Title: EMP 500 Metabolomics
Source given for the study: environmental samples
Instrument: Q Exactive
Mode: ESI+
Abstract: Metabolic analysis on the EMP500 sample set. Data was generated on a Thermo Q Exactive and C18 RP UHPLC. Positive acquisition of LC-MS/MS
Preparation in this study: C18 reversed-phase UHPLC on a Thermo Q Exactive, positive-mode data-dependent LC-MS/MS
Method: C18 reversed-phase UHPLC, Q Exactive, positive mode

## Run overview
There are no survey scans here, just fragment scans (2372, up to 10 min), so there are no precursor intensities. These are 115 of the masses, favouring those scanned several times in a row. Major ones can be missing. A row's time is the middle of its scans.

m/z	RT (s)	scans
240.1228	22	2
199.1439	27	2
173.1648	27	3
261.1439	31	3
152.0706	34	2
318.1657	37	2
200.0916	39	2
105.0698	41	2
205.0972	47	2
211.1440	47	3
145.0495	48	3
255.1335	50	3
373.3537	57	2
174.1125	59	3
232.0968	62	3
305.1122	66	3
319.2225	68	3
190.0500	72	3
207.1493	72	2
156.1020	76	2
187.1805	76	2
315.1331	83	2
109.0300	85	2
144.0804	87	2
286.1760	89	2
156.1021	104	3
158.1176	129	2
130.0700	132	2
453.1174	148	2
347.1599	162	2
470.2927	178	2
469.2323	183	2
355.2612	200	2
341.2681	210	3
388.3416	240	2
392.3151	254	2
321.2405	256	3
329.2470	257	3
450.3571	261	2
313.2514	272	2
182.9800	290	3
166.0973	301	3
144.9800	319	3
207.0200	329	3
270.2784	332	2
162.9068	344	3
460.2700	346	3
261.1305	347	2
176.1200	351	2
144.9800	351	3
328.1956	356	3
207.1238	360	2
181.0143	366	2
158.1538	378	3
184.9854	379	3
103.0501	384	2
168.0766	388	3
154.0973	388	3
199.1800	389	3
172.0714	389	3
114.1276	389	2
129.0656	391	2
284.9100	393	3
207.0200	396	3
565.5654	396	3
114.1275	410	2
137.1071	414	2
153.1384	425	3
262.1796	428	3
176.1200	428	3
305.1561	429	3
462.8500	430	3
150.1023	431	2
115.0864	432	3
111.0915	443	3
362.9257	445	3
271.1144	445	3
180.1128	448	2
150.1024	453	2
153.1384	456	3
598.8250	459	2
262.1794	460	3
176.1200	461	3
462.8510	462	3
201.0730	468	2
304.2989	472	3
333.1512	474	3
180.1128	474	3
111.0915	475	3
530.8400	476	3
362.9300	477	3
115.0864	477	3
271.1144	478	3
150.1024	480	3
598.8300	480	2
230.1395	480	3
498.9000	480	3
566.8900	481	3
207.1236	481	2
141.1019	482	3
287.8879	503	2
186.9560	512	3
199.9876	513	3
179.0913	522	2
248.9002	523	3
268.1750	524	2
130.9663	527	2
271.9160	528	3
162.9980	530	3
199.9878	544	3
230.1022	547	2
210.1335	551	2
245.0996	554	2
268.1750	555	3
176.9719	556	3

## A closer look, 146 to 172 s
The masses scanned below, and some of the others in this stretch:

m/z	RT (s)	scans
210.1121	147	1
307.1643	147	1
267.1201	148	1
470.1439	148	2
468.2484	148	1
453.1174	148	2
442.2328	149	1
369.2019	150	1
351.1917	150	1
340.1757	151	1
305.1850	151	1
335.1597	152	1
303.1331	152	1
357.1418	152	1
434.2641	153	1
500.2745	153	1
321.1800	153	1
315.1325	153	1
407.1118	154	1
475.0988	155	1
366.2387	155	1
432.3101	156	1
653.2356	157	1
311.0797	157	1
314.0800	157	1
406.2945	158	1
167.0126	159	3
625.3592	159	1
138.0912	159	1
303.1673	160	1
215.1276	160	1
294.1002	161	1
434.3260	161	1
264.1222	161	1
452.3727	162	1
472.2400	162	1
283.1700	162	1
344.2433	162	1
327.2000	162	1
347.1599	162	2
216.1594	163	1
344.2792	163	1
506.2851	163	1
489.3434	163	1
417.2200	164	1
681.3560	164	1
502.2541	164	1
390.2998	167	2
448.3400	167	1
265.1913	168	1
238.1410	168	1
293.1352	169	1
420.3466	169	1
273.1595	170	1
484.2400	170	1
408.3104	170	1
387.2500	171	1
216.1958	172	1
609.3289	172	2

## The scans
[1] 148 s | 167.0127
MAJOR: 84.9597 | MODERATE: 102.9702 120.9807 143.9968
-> Reads as inorganic or metal-containing ion. (p = 0.80)

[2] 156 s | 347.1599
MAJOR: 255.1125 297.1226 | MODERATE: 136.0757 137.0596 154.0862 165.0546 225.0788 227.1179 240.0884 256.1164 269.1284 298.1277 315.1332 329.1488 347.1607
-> Likely formula C18H22N2O5 ([M+H]+, ion C18H23N2O5+). (p = 0.79).
Assigned peaks:
  136.0757 C8H10NO+
  137.0596 C8H9O2+
  154.0862 C8H12NO2+ (loss of C10H11NO3)
  165.0546 C9H9O3+ (loss of C9H14N2O2)
  227.1179 C14H15N2O+ (loss of C4H8O4)
  240.0884 C14H12N2O2+•
  255.1125 C15H15N2O2+ (loss of C3H8O3)
  269.1284 C16H17N2O2+ (loss of C2H6O3)
  297.1226 C17H17N2O3+
  315.1332 C17H19N2O4+ (loss of CH4O)
  329.1488 C18H21N2O4+ (loss of H2O)
  347.1607 precursor

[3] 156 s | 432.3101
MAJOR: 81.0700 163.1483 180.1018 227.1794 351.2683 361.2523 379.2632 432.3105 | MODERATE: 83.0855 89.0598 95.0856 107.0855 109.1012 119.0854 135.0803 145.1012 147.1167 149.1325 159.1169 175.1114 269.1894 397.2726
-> The ion is C26H42NO4+. (p = 0.91).
Assigned peaks:
  81.0700 C6H9+
  83.0855 C6H11+
  95.0856 C7H11+
  107.0855 C8H11+
  109.1012 C8H13+
  119.0854 C9H11+
  135.0803 C9H11O+
  145.1012 C11H13+
  147.1167 C11H15+
  149.1325 C11H17+
  159.1169 C12H15+
  163.1483 C12H19+
  175.1114 C12H15O+
  180.1018 C10H14NO2+
  227.1794 C17H23+
  269.1894 C19H25O+ (loss of C7H17NO3)
  351.2683 C25H35O+
  361.2523 C26H33O+
  379.2632 C26H35O2+ (loss of 2 H2O + NH3)
  397.2726 C26H37O3+ (loss of H2O + NH3)
  432.3105 precursor

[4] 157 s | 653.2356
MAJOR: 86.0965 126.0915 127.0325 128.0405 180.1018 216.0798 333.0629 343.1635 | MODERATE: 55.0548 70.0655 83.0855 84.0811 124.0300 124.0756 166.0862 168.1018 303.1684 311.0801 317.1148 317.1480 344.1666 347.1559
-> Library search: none. No formula scored well. By mass alone: 126.0915 C7H12NO+, 86.0965 C5H12N+, 84.0811 C5H10N+, 83.0855 C6H11+, 70.0655 C4H8N+, 55.0548 C4H7+.

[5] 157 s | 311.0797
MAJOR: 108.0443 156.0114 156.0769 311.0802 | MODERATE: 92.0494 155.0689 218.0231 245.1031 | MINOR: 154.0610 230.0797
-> Sulfadimethoxine, C12H14N4O4S, [M+H]+, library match (level 2). SMILES COc1cc(NS(=O)(=O)c2ccc(N)cc2)nc(OC)n1 Could also be Sulfadoxine (COc1ncnc(NS(=O)(=O)c2ccc(N)cc2)c1OC). Belongs to Benzene and substituted derivatives.
Assigned peaks:
  92.0494 C6H6N+
  108.0443 C6H6NO+
  154.0610 C6H8N3O2+ (loss of C6H7NO2S)
  156.0114 C6H6NO2S+ (loss of C6H9N3O2)
  156.0769 C6H10N3O2+ (loss of C6H5NO2S)
  218.0231 C6H8N3O4S+ (loss of C6H7N)
  245.1031 C12H13N4O2+ (loss of H2O2S)
  311.0802 precursor

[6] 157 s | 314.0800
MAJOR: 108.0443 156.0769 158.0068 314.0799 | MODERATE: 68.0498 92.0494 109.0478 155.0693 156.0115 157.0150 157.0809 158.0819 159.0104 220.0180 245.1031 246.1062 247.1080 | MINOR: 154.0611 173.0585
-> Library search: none. Tentative formulas, best first: C12H16N3O5S+, score 0.41. By mass alone: 158.0819 C7H12NO3+, 92.0494 C6H6N+, 68.0498 C4H6N+.

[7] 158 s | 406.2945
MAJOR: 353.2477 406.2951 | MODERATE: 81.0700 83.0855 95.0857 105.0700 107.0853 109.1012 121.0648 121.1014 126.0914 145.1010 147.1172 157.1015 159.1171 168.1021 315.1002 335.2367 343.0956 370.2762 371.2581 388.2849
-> The ion is C24H40NO4+. (p = 0.97). Likely class: Steroids and steroid derivatives.
Assigned peaks:
  81.0700 C6H9+
  83.0855 C6H11+
  95.0857 C7H11+
  105.0700 C8H9+
  107.0853 C8H11+
  109.1012 C8H13+
  121.0648 C8H9O+
  121.1014 C9H13+
  126.0914 C7H12NO+
  145.1010 C11H13+
  147.1172 C11H15+
  157.1015 C12H13+
  159.1171 C12H15+
  168.1021 C9H14NO2+
  335.2367 C24H31O+
  353.2477 C24H33O2+ (loss of 2 H2O + NH3)
  370.2762 C24H36NO2+ (loss of 2 H2O)
  371.2581 C24H35O3+ (loss of H2O + NH3)
  388.2849 C24H38NO3+ (loss of H2O)
  406.2951 precursor

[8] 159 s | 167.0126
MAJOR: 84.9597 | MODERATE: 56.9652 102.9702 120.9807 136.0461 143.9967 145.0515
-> Probably not a sample metabolite as such: calcium adduct ion, CaC5H7N2O2+. (p = 0.89)

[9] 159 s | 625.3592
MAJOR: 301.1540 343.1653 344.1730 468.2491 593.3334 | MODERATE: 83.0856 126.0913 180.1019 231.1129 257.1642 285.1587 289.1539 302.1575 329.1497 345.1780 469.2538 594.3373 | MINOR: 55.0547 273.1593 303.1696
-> Likely formula C34H48N4O7 ([M+H]+, ion C34H49N4O7+). (p = 0.97). Likely class: Tetrapyrroles and derivatives.
Assigned peaks:
  55.0547 C4H7+
  83.0856 C6H11+
  126.0913 C7H12NO+
  180.1019 C10H14NO2+
  231.1129 C13H15N2O2+
  257.1642 C16H21N2O+
  273.1593 C16H21N2O2+
  285.1587 C17H21N2O2+
  289.1539 C16H21N2O3+
  301.1540 C17H21N2O3+
  303.1696 C17H23N2O3+
  329.1497 C18H21N2O4+
  343.1653 C19H23N2O4+
  344.1730 C19H24N2O4+•
  468.2491 C26H34N3O5+ (loss of C8H15NO2)
  593.3334 C33H45N4O6+ (loss of CH4O)

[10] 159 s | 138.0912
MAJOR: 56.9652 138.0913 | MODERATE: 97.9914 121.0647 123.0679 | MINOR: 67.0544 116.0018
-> The ion is C8H12NO+.

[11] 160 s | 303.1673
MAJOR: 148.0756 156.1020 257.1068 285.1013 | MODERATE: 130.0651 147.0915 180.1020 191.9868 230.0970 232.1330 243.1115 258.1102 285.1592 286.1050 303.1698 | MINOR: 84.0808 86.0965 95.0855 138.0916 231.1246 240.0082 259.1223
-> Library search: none. No formula scored well. By mass alone: 147.0915 C9H11N2+.

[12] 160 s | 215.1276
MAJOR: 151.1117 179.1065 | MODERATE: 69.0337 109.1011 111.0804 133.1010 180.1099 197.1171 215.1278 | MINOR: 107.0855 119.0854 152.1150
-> Likely formula C11H18O4 ([M+H]+, ion C11H19O4+). (p = 0.97).
Assigned peaks:
  69.0337 C4H5O+ (loss of C7H14O3)
  107.0855 C8H11+ (loss of C3H8O4)
  109.1011 C8H13+ (loss of C3H6O4)
  111.0804 C7H11O+ (loss of C4H8O3)
  119.0854 C9H11+
  133.1010 C10H13+
  151.1117 C10H15O+ (loss of CH2O2 + H2O)
  179.1065 C11H15O2+ (loss of 2 H2O)
  197.1171 C11H17O3+ (loss of H2O)
  215.1278 precursor

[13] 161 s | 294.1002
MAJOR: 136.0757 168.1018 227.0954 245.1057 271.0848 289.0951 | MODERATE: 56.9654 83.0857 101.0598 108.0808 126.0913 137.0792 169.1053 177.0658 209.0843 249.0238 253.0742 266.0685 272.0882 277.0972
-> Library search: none. No formula scored well. Neutral losses: C2H4 to 266.0685. By mass alone: 108.0808 C7H10N+, 83.0857 C6H11+.

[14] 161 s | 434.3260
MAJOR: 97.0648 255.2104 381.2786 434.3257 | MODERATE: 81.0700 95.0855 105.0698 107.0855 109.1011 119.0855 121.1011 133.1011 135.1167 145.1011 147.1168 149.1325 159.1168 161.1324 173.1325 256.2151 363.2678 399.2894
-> The ion is C26H44NO4+. (p = 0.99). Likely class: Steroids and steroid derivatives.
Assigned peaks:
  81.0700 C6H9+
  95.0855 C7H11+
  97.0648 C6H9O+
  105.0698 C8H9+
  107.0855 C8H11+
  109.1011 C8H13+
  119.0855 C9H11+
  121.1011 C9H13+
  133.1011 C10H13+
  135.1167 C10H15+
  145.1011 C11H13+
  147.1168 C11H15+
  149.1325 C11H17+
  159.1168 C12H15+
  161.1324 C12H17+
  173.1325 C13H17+
  255.2104 C19H27+ (loss of C7H17NO4)
  363.2678 C26H35O+
  381.2786 C26H37O2+ (loss of 2 H2O + NH3)
  399.2894 C26H39O3+ (loss of H2O + NH3)
  434.3257 precursor

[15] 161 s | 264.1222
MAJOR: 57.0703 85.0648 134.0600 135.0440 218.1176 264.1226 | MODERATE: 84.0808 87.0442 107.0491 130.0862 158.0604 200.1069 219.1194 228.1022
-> Likely formula C14H17NO4 ([M+H]+, ion C14H18NO4+). (p = 0.83).
Assigned peaks:
  57.0703 C4H9+
  84.0808 C5H10N+ (loss of C9H8O4)
  85.0648 C5H9O+ (loss of C9H9NO3)
  87.0442 C4H7O2+ (loss of C10H11NO2)
  107.0491 C7H7O+ (loss of C7H11NO3)
  130.0862 C6H12NO2+ (loss of C8H6O2)
  134.0600 C8H8NO+ (loss of C6H10O3)
  135.0440 C8H7O2+ (loss of C6H11NO2)
  158.0604 C10H8NO+ (loss of C4H10O3)
  200.1069 C13H14NO+ (loss of CH2O2 + H2O)
  218.1176 C13H16NO2+ (loss of CH2O2)
  228.1022 C14H14NO2+ (loss of 2 H2O)
  264.1226 precursor

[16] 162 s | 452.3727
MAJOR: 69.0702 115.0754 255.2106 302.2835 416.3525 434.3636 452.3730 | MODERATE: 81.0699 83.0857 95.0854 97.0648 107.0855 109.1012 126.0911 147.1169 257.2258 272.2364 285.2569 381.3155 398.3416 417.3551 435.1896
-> Best ion formula, uncertain: C27H50NO4+. (p = 0.70).
Assigned peaks:
  69.0702 C5H9+
  81.0699 C6H9+
  83.0857 C6H11+
  95.0854 C7H11+
  97.0648 C6H9O+
  107.0855 C8H11+
  109.1012 C8H13+
  115.0754 C6H11O2+
  126.0911 C7H12NO+
  147.1169 C11H15+
  302.2835 C21H36N+ (loss of C6H14O4)
  381.3155 C27H41O+
  398.3416 C27H44NO+ (loss of 3 H2O)
  416.3525 C27H46NO2+ (loss of 2 H2O)
  434.3636 C27H48NO3+ (loss of H2O)
  452.3730 precursor

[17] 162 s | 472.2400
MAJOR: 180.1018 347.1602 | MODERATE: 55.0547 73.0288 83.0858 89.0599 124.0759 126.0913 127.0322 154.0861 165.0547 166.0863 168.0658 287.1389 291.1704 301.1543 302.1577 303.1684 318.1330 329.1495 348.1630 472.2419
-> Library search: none. No formula scored well. By mass alone: 168.0658 C8H10NO3+, 89.0599 C4H9O2+, 83.0858 C6H11+, 73.0288 C3H5O2+, 55.0547 C4H7+.

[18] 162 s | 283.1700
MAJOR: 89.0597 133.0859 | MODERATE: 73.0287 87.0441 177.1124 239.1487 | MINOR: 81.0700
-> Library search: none. No formula scored well. By mass alone: 89.0597 C4H9O2+, 87.0441 C4H7O2+, 73.0287 C3H5O2+.

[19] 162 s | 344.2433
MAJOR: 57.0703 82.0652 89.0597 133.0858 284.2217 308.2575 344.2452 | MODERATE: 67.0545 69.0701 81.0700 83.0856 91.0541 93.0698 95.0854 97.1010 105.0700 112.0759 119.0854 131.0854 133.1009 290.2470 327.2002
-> Best ion formula, uncertain: C18H34NO5+. (p = 0.78).
Assigned peaks:
  57.0703 C4H9+
  67.0545 C5H7+
  69.0701 C5H9+
  81.0700 C6H9+
  82.0652 C5H8N+
  83.0856 C6H11+
  91.0541 C7H7+
  93.0698 C7H9+
  95.0854 C7H11+
  97.1010 C7H13+
  105.0700 C8H9+
  112.0759 C6H10NO+
  119.0854 C9H11+
  131.0854 C10H11+
  133.1009 C10H13+
  284.2217 C16H30NO3+ (loss of C2H4O2)
  344.2452 precursor

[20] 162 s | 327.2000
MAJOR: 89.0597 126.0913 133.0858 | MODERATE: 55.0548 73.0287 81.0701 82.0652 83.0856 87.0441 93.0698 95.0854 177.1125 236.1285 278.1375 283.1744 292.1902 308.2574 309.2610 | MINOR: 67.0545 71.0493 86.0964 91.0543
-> Tentatively heptaethylene glycol, OCCOCCOCCOCCOCCOCCOCCO (C14H30O8, [M+H]+). (p = 0.68). Likely class: Organooxygen compounds.
Structure candidates for C14H30O8 [M+H]+, most likely first:
  heptaethylene glycol, OCCOCCOCCOCCOCCOCCOCCO 0.68
  other 0.32
Assigned peaks:
  55.0548 C4H7+
  67.0545 C5H7+
  71.0493 C4H7O+
  73.0287 C3H5O2+
  81.0701 C6H9+
  83.0856 C6H11+
  87.0441 C4H7O2+
  89.0597 C4H9O2+
  91.0543 C7H7+
  93.0698 C7H9+
  95.0854 C7H11+
  133.0858 C6H13O3+ (loss of C8H18O5)
  177.1125 C8H17O4+ (loss of C6H14O4)
  283.1744 C12H27O7+ (loss of C2H4O)

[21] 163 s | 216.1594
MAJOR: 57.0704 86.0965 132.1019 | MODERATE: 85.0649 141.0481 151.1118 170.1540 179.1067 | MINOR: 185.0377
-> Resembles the [M+H]+ spectrum of Leu-C7:0 (CCCCCCC(=O)NC(CC(C)C)C(=O)O, m/z 244.1907); the precursor differs by -C2H4. So [M+H]+ of C11H21NO3. The formula is firmer than the structure.
Assigned peaks:
  57.0704 C4H9+ (loss of C7H13NO3)
  85.0649 C5H9O+ (loss of C6H13NO2)
  86.0965 C5H12N+ (loss of C6H10O3)
  132.1019 C6H14NO2+ (loss of C5H8O)
  170.1540 C10H20NO+ (loss of CH2O2)

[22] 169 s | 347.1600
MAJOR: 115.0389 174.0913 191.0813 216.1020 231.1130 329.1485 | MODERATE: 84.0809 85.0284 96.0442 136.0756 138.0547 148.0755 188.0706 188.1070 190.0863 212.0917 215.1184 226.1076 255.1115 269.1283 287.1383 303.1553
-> Best ion formula, uncertain: C18H23N2O5+. (p = 0.75).
Assigned peaks:
  84.0809 C5H10N+
  85.0284 C4H5O2+
  96.0442 C5H6NO+
  115.0389 C5H7O3+
  136.0756 C8H10NO+
  138.0547 C7H8NO2+
  148.0755 C9H10NO+ (loss of C9H13NO4)
  174.0913 C11H12NO+ (loss of C7H11NO4)
  188.0706 C11H10NO2+ (loss of C7H13NO3)
  188.1070 C12H14NO+ (loss of C6H9NO4)
  190.0863 C11H12NO2+ (loss of C7H11NO3)
  191.0813 C10H11N2O2+ (loss of C8H12O3)
  212.0917 C10H14NO4+ (loss of C8H9NO)
  215.1184 C13H15N2O+ (loss of C5H8O4)
  216.1020 C13H14NO2+ (loss of C5H9NO3)
  226.1076 C11H16NO4+ (loss of C7H7NO)
  231.1130 C13H15N2O2+ (loss of C5H8O3)
  255.1115 C15H15N2O2+ (loss of C3H8O3)
  269.1283 C16H17N2O2+ (loss of C2H6O3)
  287.1383 C16H19N2O3+ (loss of C2H4O2)
  329.1485 C18H21N2O4+ (loss of H2O)

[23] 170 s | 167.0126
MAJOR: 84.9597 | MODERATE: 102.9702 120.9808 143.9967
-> Probably not a sample metabolite as such: calcium adduct ion, CaC5H7N2O2+. (p = 0.89)

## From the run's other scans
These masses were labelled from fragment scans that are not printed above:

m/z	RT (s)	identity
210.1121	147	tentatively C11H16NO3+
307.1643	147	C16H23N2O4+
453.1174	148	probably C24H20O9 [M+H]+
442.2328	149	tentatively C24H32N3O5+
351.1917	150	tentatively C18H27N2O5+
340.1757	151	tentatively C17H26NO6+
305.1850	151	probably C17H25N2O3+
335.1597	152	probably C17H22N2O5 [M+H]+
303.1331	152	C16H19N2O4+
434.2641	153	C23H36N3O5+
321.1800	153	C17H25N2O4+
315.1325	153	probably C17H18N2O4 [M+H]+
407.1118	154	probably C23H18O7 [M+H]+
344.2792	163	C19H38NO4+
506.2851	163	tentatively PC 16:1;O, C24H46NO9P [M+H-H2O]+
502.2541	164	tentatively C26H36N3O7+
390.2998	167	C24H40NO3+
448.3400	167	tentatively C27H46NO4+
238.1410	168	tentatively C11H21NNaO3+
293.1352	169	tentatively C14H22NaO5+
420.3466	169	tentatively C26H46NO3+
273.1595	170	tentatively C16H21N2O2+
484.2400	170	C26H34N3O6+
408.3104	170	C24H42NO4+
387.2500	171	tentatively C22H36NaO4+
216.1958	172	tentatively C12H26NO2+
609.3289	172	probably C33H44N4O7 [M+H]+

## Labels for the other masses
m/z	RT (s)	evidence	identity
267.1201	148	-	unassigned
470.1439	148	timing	probably [M+NH4]+ of the molecule that gives 453.1174 (C24H20O9)
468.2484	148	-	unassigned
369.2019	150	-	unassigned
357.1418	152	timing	probably [M+Na]+ of the molecule that gives 335.1597 (C17H22N2O5)
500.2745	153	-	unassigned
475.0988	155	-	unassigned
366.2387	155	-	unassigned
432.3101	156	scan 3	C26H42NO4+
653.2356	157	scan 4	unassigned
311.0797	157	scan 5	putatively Sulfadimethoxine or an isomer, C12H14N4O4S [M+H]+, often an added standard
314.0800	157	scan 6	unassigned
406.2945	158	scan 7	C24H40NO4+
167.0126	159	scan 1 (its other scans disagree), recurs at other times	probably an inorganic or metal-containing ion (perhaps background, or a peak's tail)
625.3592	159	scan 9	probably C34H48N4O7 [M+H]+
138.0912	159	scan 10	probably C8H12NO+
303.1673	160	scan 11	unassigned
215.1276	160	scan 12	probably C11H18O4 [M+H]+
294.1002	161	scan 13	unassigned
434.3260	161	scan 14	C26H44NO4+
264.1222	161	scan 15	probably C14H17NO4 [M+H]+
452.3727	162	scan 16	tentatively C27H50NO4+
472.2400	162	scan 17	unassigned
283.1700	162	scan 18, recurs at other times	unassigned (perhaps background, or a peak's tail)
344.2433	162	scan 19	tentatively C18H34NO5+
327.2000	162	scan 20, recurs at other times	tentatively heptaethylene glycol, C14H30O8 [M+H]+, usually a lab contaminant (perhaps background, or a peak's tail)
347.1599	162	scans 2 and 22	probably C18H22N2O5 [M+H]+
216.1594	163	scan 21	probably C11H21NO3 [M+H]+
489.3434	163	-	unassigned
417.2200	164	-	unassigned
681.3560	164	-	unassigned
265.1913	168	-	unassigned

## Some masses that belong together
- At 148 s, 2 masses probably come from one molecule, C24H20O9: 453.1174 [M+H]+ and 470.1439 [M+NH4]+.
- At 152 s, 2 masses probably come from one molecule, C17H22N2O5: 335.1597 [M+H]+ and 357.1418 [M+Na]+.